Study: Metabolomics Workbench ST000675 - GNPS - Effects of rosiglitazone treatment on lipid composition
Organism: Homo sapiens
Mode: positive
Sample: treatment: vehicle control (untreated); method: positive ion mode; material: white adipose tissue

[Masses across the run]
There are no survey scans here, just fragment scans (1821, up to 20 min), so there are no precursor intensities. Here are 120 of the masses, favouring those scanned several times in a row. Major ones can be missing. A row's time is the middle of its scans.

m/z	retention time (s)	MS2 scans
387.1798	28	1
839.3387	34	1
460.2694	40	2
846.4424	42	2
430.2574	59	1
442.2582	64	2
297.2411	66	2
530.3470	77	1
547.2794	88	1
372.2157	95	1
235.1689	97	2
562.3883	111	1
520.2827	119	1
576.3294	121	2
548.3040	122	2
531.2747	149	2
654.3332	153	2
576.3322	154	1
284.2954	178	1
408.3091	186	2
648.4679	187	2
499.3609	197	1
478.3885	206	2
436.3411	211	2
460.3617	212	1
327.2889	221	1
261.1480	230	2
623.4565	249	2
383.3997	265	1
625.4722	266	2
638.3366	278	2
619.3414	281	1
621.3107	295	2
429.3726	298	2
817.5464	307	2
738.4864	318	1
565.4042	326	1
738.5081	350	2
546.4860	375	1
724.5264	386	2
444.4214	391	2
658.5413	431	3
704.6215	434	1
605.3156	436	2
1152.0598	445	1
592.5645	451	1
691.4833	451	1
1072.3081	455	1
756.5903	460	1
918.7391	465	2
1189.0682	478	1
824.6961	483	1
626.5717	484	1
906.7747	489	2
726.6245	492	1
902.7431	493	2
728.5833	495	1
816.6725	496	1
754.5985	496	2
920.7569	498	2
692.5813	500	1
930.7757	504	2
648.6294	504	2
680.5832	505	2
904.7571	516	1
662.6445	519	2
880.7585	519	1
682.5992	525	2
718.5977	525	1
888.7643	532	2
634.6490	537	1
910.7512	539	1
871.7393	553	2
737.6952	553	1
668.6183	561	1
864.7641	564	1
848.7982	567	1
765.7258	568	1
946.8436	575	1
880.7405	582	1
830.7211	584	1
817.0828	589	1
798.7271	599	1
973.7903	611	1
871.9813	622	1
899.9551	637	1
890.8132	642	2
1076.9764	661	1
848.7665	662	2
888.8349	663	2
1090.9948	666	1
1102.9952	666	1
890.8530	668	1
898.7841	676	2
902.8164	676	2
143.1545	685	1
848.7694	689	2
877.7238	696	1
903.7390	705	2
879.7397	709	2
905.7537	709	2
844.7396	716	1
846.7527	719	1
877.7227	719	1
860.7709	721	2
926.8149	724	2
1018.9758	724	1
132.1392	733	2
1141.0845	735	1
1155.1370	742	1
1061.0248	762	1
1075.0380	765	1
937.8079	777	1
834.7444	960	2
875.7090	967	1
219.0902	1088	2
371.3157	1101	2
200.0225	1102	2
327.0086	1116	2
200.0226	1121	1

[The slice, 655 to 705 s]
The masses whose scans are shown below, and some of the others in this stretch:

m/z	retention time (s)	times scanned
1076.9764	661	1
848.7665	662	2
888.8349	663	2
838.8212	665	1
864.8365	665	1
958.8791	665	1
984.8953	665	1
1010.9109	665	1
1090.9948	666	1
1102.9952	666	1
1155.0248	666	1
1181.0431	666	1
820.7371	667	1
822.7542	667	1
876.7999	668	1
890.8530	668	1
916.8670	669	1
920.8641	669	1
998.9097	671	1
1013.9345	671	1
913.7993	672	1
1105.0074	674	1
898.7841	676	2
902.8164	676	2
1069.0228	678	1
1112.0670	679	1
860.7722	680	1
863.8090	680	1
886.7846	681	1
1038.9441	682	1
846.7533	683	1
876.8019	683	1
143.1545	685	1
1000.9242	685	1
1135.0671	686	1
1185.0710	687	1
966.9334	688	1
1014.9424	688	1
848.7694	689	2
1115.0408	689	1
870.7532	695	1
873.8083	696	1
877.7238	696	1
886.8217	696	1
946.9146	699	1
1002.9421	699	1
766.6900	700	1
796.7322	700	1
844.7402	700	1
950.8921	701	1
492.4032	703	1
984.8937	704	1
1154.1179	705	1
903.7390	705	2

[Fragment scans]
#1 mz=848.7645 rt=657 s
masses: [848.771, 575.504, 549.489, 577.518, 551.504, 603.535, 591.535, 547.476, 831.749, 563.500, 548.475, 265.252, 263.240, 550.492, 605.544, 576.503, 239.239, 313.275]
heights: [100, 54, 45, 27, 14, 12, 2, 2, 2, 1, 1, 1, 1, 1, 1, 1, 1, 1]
[M+NH4]+ of TG 50:2, C53H98O6 (rule-based lipid annotation). Only the total of carbons and double bonds is known.
Peak formulas, by exact mass: 549.489 = C35H65O4+; 551.504 = C35H67O4+; 575.504 = C37H67O4+; 577.518 = C37H69O4+; 591.535 = C38H71O4+; 603.535 = C39H71O4+; 848.771 = C53H102NO6+ (precursor)

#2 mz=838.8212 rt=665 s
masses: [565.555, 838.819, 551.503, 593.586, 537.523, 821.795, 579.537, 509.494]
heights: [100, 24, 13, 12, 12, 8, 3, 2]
Tentative composition C53H108NO5+.
Peak formulas, by exact mass: 537.523 = C35H69O3+; 565.555 = C37H73O3+; 593.586 = C39H77O3+; 821.795 = C53H105O5+; 838.819 = C53H108NO5+ (precursor)

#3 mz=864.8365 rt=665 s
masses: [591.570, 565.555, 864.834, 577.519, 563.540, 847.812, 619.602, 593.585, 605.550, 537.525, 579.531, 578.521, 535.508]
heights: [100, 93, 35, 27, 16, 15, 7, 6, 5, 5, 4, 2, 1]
Tentative composition C55H110NO5+.
Peak formulas, by exact mass: 537.525 = C35H69O3+; 563.540 = C37H71O3+; 565.555 = C37H73O3+; 591.570 = C39H75O3+; 593.585 = C39H77O3+; 619.602 = C41H79O3+; 847.812 = C55H107O5+; 864.834 = C55H110NO5+ (precursor)

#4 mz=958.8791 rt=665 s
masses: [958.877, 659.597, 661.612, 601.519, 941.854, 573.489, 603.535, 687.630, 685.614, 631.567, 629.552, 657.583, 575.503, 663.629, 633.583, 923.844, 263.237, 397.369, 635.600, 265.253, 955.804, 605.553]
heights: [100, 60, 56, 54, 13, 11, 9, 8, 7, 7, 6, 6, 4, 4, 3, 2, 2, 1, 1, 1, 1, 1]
Level 3: TG 58:3 | C61H112O6 | [M+NH4]+.
Peak formulas, by exact mass: 573.489 = C37H65O4+; 575.503 = C37H67O4+; 601.519 = C39H69O4+; 603.535 = C39H71O4+; 629.552 = C41H73O4+; 631.567 = C41H75O4+; 633.583 = C41H77O4+; 657.583 = C43H77O4+; 659.597 = C43H79O4+; 661.612 = C43H81O4+; 663.629 = C43H83O4+; 685.614 = C45H81O4+; 687.630 = C45H83O4+; 941.854 = C61H113O6+; 958.877 = C61H116NO6+ (precursor)

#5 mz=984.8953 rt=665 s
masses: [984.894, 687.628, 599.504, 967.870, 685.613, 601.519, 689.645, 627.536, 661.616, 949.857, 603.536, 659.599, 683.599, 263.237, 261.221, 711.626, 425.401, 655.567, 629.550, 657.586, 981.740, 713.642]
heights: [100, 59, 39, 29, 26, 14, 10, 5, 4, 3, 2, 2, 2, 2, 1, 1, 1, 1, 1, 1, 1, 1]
Lipid: TG 60:4 (C63H114O6, [M+NH4]+).
Peak formulas, by exact mass: 599.504 = C39H67O4+; 601.519 = C39H69O4+; 627.536 = C41H71O4+; 661.616 = C43H81O4+; 685.613 = C45H81O4+; 687.628 = C45H83O4+; 689.645 = C45H85O4+; 949.857 = C63H113O5+; 967.870 = C63H115O6+; 984.894 = C63H118NO6+ (precursor)

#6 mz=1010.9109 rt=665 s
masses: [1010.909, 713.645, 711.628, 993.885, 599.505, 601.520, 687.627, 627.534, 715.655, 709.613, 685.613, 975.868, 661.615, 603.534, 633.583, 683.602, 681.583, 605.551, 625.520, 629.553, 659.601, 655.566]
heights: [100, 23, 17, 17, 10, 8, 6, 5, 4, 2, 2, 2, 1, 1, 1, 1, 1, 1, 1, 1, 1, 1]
[M+NH4]+ of TG 62:5, C65H116O6 (rule-based lipid annotation).
Peak formulas, by exact mass: 599.505 = C39H67O4+; 601.520 = C39H69O4+; 603.534 = C39H71O4+; 605.551 = C39H73O4+; 625.520 = C41H69O4+; 627.534 = C41H71O4+; 629.553 = C41H73O4+; 633.583 = C41H77O4+; 661.615 = C43H81O4+; 681.583 = C45H77O4+; 683.602 = C45H79O4+; 685.613 = C45H81O4+; 687.627 = C45H83O4+; 709.613 = C47H81O4+; 711.628 = C47H83O4+; 713.645 = C47H85O4+; 993.885 = C65H117O6+; 1010.909 = C65H120NO6+ (precursor)

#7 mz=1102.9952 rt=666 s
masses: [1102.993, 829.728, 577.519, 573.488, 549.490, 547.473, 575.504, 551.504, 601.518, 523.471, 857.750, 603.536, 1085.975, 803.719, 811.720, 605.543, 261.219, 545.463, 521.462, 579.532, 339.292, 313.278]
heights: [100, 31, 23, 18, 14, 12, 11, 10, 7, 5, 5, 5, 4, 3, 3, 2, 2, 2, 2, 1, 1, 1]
Tentative composition C69H132NO8+.

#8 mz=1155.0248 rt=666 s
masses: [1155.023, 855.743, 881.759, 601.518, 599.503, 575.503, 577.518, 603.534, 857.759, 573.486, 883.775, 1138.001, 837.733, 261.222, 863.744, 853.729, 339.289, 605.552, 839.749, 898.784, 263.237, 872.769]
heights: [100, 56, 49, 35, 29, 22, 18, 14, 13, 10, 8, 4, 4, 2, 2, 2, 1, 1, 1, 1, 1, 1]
[M+NH4]+ of C73H132O8; a weak lead is CCCCCC=CCC=CCCCCCCCC(=O)OCC(COC(=O)CCCCCCCC=CCC=CCCCCC)OC(=O)CCCCCC(CCCCCCCCCCC)OC(=O)CCCCCCCCCCCCCCC or something close to it.

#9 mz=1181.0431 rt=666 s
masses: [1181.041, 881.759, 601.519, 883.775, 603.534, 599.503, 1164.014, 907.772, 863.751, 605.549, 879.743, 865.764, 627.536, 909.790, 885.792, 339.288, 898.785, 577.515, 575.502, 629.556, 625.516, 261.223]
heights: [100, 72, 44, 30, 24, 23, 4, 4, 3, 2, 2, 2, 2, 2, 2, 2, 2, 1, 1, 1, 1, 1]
Tentative composition C75H138NO8+.
Peak formulas, by exact mass: 863.751 = C57H99O5+; 881.759 = C57H101O6+; 883.775 = C57H103O6+; 1164.014 = C75H135O8+; 1181.041 = C75H138NO8+ (precursor)

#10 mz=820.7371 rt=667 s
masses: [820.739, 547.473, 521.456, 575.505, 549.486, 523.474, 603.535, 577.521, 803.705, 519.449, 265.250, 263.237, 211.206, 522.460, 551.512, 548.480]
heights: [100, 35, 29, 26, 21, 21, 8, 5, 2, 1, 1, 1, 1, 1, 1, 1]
Lipid: TG 48:2 (C51H94O6, [M+NH4]+).
Peak formulas, by exact mass: 521.456 = C33H61O4+; 523.474 = C33H63O4+; 547.473 = C35H63O4+; 549.486 = C35H65O4+; 575.505 = C37H67O4+; 577.521 = C37H69O4+; 603.535 = C39H71O4+; 820.739 = C51H98NO6+ (precursor)

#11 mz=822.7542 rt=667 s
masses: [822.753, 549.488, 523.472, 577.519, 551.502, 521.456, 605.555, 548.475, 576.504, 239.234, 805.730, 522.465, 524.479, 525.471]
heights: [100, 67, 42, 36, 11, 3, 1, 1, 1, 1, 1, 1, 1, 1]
Lipid: TG 48:1 (C51H96O6, [M+NH4]+).
Peak formulas, by exact mass: 521.456 = C33H61O4+; 523.472 = C33H63O4+; 549.488 = C35H65O4+; 551.502 = C35H67O4+; 577.519 = C37H69O4+; 822.753 = C51H100NO6+ (precursor)

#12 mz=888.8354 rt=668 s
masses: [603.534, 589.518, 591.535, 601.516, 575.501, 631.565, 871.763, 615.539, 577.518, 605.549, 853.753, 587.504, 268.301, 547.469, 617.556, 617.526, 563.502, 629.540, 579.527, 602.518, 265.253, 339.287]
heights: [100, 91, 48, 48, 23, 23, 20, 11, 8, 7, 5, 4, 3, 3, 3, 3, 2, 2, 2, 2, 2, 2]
Tentative composition C57H110NO5+.
Peak formulas, by exact mass: 575.501 = C37H67O4+; 577.518 = C37H69O4+; 589.518 = C38H69O4+; 591.535 = C38H71O4+; 603.534 = C39H71O4+; 605.549 = C39H73O4+; 631.565 = C41H75O4+

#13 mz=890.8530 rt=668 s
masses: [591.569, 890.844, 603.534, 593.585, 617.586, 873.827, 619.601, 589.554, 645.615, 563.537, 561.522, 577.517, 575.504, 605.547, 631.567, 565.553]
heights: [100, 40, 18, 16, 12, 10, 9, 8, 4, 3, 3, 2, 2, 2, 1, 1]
The ion is C57H112NO5+. This scan alone may not settle the call.

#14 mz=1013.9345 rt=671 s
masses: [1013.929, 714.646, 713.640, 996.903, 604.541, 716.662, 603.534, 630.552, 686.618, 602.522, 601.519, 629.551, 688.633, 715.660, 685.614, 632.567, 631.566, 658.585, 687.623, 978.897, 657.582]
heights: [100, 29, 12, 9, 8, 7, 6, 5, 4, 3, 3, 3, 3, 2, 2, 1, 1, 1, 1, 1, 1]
Tentative composition C65H122NO6+. What was isolated is the M+1 isotope of that ion.

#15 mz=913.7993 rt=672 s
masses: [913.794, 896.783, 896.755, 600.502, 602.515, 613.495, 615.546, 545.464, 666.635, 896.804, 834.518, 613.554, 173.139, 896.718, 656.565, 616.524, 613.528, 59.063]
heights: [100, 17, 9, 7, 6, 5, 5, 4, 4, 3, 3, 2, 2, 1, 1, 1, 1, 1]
Tentative composition C57H105N2O6+. Another ion of the same compound would help confirm this.

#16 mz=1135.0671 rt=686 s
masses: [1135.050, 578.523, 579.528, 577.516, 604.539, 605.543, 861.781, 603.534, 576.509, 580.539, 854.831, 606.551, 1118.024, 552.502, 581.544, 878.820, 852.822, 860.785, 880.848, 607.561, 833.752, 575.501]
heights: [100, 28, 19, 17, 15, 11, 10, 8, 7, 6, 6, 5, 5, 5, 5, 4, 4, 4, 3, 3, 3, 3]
Tentative composition C75H140NO5+.

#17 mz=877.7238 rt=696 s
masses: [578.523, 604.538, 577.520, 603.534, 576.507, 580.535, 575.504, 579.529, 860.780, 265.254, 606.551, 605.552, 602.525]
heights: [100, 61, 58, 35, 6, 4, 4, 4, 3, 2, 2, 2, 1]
Tentative composition C55H98NaO6+.

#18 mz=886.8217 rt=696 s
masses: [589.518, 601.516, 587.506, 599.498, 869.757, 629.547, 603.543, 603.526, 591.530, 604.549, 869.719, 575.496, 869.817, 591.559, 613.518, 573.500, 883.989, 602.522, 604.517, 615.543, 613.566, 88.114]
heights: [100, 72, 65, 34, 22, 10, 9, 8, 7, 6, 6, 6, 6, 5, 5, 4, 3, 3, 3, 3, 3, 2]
Tentative composition C57H108NO5+.
Peak formulas, by exact mass: 587.506 = C38H67O4+; 589.518 = C38H69O4+

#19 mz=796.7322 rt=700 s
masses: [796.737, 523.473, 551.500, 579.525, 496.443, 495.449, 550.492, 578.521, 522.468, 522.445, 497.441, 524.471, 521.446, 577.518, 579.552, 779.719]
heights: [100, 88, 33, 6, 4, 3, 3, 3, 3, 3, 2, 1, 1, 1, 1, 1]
Likely formula C49H94O6 ([M+NH4]+, ion C49H98NO6+). This scan alone may not settle the call.
Peak formulas, by exact mass: 523.473 = C33H63O4+; 796.737 = C49H98NO6+ (precursor)

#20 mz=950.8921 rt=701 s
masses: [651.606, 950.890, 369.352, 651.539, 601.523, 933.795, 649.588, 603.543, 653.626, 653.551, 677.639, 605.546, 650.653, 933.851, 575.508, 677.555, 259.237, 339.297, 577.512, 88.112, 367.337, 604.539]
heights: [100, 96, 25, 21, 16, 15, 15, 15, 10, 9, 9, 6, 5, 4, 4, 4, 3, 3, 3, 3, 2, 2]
Tentative composition C63H116NO4+.
Structure candidates for C63H112O4 [M+NH4]+, most likely first: CCCCCCCCC=CCCCCCCCC(=O)OC(CCCCCC)CCCCCCCCCCC(=O)OC1CCC2(C)C(=CCC3C2CCC2(C)C(C(C)CCCC(C)C)CCC32)C1 (in silico), p=0.11; something else, p=0.89
Peak formulas, by exact mass: 369.352 = C27H45+; 575.508 = C37H67O4+; 601.523 = C39H69O4+; 651.606 = C45H79O2+; 653.551 = C43H73O4+; 653.626 = C45H81O2+; 950.890 = C63H116NO4+ (precursor)

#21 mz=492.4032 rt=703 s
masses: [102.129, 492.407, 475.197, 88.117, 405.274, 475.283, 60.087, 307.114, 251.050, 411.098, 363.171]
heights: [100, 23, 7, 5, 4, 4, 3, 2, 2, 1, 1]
Tentative composition C30H54NO4+. This scan alone may not settle the call.
Peak formulas, by exact mass: 102.129 = C6H16N+; 492.407 = C30H54NO4+ (precursor)

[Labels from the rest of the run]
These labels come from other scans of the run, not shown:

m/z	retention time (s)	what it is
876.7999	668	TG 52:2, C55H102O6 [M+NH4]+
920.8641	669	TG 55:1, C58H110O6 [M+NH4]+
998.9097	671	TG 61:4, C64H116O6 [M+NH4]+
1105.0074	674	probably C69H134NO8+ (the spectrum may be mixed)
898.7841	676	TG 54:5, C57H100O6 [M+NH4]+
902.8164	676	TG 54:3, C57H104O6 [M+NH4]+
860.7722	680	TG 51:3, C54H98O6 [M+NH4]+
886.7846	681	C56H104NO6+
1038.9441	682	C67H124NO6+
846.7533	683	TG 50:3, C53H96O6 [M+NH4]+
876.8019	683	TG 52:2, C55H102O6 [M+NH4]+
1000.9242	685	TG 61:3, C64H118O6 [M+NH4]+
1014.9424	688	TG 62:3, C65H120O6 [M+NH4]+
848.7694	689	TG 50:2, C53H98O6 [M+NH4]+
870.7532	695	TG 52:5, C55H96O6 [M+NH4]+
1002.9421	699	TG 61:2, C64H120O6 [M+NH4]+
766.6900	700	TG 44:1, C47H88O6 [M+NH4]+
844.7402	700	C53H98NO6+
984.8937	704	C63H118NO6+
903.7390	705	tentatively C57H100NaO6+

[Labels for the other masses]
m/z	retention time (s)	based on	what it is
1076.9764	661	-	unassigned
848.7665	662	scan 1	TG 50:2, C53H98O6 [M+NH4]+
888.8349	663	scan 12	tentatively C57H110NO5+
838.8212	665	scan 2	tentatively C53H108NO5+
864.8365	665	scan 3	tentatively C55H110NO5+
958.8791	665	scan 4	TG 58:3, C61H112O6 [M+NH4]+
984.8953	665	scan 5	TG 60:4, C63H114O6 [M+NH4]+
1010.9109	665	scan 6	TG 62:5, C65H116O6 [M+NH4]+
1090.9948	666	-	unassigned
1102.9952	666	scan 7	tentatively C69H132NO8+
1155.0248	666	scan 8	tentatively CCCCCC=CCC=CCCCCCCCC(=O)OCC(COC(=O)CCCCCCCC=CCC=CCCCCC)OC(=O)CCCCCC(CCCCCCCCCCC)OC(=O)CCCCCCCCCCCCCCC or an isomer, C73H132O8 [M+NH4]+
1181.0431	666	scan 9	tentatively C75H138NO8+
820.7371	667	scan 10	TG 48:2, C51H94O6 [M+NH4]+
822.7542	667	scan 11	TG 48:1, C51H96O6 [M+NH4]+
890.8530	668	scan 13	probably C57H112NO5+
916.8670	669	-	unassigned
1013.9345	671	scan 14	perhaps an isotope peak of C65H122NO6+
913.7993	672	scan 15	tentatively C57H105N2O6+
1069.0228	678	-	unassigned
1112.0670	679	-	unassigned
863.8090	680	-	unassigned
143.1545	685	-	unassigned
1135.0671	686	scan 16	tentatively C75H140NO5+
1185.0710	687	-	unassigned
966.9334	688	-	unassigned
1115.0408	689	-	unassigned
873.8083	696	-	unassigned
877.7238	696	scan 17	tentatively C55H98NaO6+
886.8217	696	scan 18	tentatively C57H108NO5+
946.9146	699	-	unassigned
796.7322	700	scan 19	probably C49H94O6 [M+NH4]+
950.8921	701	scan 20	tentatively C63H116NO4+
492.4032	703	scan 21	tentatively C30H54NO4+
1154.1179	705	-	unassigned